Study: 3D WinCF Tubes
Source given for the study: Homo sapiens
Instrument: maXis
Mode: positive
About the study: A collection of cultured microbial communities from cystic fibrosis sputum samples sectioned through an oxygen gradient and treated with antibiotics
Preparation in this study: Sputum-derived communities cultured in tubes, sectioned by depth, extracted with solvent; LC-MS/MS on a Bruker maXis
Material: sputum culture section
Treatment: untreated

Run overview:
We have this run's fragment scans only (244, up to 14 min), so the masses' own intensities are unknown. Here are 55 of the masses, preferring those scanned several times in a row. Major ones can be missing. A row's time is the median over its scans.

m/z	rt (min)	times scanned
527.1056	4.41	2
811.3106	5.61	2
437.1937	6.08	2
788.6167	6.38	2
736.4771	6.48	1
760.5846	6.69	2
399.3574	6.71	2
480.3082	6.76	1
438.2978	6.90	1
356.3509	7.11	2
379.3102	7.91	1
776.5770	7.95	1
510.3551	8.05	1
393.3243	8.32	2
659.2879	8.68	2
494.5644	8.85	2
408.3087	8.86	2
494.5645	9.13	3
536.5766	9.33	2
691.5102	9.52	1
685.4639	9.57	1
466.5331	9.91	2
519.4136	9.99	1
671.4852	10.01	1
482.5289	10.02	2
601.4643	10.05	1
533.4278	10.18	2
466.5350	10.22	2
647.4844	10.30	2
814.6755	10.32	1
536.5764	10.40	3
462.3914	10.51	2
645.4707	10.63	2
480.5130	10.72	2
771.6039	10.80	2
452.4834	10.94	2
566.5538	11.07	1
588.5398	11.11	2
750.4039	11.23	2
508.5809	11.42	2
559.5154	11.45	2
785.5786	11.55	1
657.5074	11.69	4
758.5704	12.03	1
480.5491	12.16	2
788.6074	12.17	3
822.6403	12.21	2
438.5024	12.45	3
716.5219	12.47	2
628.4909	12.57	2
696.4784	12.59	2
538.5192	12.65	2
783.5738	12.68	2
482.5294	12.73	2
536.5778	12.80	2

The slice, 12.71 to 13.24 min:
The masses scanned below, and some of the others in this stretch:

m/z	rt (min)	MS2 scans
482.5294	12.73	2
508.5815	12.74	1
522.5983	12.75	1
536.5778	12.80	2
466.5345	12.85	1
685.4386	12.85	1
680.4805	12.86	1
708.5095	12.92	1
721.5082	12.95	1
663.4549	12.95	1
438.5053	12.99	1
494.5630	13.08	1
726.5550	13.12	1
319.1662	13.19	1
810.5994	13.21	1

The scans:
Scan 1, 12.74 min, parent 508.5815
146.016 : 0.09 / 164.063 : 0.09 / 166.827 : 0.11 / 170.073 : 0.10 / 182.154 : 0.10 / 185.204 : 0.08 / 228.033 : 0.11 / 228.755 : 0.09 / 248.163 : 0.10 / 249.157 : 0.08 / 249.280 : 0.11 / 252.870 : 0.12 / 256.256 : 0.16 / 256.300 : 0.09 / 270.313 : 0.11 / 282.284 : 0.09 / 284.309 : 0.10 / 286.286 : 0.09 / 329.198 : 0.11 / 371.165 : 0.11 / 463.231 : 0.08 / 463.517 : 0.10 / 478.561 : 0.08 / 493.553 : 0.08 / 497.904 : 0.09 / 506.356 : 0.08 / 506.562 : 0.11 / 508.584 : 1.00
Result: Ion formula probably C35H74N+.

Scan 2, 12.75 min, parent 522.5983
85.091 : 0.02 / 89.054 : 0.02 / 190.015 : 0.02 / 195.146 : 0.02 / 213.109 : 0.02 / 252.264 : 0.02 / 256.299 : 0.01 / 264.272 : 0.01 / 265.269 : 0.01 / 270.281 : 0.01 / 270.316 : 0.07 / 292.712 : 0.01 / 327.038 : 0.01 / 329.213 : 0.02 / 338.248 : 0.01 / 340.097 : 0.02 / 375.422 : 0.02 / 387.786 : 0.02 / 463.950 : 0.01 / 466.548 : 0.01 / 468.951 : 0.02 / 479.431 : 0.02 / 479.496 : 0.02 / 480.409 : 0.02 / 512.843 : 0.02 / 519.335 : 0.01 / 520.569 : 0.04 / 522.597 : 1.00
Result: Ion formula probably C36H76N+.

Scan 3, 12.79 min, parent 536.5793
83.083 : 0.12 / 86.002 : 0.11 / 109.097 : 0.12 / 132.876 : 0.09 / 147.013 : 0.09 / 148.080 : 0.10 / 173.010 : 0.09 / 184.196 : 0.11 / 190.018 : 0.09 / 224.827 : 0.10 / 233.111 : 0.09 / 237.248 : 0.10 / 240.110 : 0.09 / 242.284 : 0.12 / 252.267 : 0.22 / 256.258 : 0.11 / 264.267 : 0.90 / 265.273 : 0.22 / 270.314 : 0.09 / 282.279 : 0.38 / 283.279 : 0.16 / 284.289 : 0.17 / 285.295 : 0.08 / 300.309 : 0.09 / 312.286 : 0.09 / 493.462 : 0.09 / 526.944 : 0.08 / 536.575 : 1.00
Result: Ranked ion formulas (unconfirmed): C36H74NO+ 0.12. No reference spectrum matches.

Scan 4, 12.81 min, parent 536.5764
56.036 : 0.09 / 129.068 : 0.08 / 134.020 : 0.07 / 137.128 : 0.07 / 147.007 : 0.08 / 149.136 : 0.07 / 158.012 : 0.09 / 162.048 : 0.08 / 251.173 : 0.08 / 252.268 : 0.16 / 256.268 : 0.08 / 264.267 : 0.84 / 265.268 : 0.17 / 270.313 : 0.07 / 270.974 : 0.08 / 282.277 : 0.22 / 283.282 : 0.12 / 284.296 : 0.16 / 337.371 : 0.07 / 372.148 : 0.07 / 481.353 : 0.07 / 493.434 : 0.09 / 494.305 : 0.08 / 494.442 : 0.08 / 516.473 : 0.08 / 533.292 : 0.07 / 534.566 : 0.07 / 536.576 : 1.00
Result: Tentatively N-octadecyloctadecanamide, CCCCCCCCCCCCCCCCCCNC(=O)CCCCCCCCCCCCCCCCC or a related isomer (C36H73NO, [M+H]+). This scan alone may not settle the call.
Peak formulas, by exact mass:
  536.576 C36H74NO+ (precursor)
  284.296 C18H38NO+
  282.277 C18H36NO+
  270.313 C18H40N+
  264.267 C18H34N+
  252.268 C17H34N+

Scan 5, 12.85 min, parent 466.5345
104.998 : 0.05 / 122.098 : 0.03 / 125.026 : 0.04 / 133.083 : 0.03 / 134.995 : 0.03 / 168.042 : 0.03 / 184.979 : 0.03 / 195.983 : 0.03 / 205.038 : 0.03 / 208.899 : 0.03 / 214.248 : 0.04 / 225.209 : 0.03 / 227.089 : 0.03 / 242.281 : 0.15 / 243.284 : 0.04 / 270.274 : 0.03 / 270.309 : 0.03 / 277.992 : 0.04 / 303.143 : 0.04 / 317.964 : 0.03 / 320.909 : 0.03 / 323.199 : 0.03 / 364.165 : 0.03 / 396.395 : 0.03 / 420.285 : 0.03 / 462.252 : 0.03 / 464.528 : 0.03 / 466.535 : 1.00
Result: Ion formula probably C32H68N+.

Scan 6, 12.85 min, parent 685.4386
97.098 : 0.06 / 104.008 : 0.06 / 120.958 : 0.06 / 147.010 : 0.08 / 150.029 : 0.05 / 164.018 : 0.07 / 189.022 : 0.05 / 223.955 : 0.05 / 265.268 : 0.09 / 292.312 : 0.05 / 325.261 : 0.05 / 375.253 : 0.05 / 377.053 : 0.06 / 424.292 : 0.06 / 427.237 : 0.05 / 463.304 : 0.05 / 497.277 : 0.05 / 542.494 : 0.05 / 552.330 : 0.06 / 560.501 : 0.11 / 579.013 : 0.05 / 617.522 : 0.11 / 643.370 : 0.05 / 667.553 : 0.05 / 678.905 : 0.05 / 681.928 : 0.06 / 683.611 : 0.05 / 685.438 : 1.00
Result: The ion is C42H63NaO4P+. Another ion of the same compound would help confirm this.

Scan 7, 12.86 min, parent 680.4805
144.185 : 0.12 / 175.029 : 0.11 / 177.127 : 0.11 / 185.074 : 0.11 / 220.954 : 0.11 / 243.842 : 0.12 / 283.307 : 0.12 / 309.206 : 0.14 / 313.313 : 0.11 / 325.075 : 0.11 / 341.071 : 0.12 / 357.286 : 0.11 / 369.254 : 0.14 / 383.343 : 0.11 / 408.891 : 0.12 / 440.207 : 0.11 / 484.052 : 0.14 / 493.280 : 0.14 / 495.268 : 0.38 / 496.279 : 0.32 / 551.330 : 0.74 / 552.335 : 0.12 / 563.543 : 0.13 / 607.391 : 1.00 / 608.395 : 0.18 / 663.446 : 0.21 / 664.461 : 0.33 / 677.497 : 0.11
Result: Ion formula probably C42H67NO4P+.
Structure candidates for C42H63O4P [M+NH4]+, most likely first:
  0.43 Tris(2,4-di-tert-butylphenyl)phosphate, CC(C)(C)c1ccc(OP(=O)(Oc2ccc(C(C)(C)C)cc2C(C)(C)C)Oc2ccc(C(C)(C)C)cc2C(C)(C)C)c(C(C)(C)C)c1
  0.57 none of these
Peak formulas, by exact mass:
  663.446 C42H64O4P+ loss of NH3
  607.391 C38H56O4P+ loss of C4H11N
  551.330 C34H48O4P+
  495.268 C30H40O4P+
  177.127 C12H17O+

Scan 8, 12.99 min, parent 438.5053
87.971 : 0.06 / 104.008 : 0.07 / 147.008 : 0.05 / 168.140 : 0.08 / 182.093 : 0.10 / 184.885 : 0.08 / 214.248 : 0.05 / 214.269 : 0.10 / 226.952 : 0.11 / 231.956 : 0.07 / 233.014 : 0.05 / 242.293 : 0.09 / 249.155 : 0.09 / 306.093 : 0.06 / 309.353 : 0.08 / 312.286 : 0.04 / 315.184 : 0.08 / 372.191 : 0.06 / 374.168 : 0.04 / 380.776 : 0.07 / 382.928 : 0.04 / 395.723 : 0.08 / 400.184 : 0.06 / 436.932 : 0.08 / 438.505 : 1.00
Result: Ion formula probably C30H64N+. This scan alone may not settle the call.

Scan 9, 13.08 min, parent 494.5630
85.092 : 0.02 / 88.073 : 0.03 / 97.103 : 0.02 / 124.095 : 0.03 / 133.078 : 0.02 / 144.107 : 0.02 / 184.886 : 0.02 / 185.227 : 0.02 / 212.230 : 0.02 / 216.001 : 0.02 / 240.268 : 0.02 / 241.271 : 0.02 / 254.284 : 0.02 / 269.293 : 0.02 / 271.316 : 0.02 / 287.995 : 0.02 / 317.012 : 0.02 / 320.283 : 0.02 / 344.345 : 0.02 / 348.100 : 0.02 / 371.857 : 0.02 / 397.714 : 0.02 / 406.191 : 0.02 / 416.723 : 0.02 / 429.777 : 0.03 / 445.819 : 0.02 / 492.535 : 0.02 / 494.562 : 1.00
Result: Ion formula probably C34H72N+. This scan alone may not settle the call.

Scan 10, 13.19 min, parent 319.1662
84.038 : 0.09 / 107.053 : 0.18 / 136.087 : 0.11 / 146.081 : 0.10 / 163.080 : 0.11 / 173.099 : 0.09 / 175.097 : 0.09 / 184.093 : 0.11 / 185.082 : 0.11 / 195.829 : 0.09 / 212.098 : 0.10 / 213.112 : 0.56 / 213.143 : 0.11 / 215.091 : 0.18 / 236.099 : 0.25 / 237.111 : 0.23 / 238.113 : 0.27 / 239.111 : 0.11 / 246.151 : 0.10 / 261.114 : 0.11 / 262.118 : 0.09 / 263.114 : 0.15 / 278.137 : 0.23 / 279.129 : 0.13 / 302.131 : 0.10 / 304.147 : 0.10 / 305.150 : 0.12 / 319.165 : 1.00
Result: Small ions: 146.081 C6H12NO3+. Formula: undetermined. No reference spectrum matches.

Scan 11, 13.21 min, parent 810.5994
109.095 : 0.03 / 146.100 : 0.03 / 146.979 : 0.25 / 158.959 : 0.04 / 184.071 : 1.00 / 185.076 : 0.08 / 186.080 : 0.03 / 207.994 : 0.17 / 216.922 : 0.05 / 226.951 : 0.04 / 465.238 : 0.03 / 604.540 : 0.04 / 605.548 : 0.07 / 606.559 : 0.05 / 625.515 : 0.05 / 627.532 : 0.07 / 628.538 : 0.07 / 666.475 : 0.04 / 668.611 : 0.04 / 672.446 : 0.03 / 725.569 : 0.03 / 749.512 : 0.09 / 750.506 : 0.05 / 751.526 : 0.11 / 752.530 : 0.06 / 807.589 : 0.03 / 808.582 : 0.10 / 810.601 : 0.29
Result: Probably PC 38:4, C46H84NO8P, as [M+H]+.
Peak formulas, by exact mass:
  810.601 C46H85NO8P+ (precursor)
  751.526 C43H76O8P+ loss of C3H9N
  627.532 C41H71O4+
  605.548 C39H73O4+

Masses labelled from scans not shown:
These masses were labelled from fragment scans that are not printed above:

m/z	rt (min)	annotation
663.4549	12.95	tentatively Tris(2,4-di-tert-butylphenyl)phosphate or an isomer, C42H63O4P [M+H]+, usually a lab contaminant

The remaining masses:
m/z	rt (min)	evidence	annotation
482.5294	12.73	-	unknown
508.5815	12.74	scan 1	tentatively C35H74N+
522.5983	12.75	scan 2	tentatively C36H76N+
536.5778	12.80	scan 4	tentatively N-octadecyloctadecanamide or an isomer, C36H73NO [M+H]+, usually a lab contaminant
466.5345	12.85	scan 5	tentatively C32H68N+
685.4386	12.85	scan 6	probably C42H63NaO4P+
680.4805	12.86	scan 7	tentatively C42H67NO4P+
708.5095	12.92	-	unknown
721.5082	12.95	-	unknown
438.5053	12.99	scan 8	tentatively C30H64N+
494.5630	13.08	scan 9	tentatively C34H72N+
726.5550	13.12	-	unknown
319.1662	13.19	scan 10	unknown
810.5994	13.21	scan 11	likely PC 38:4, C46H84NO8P [M+H]+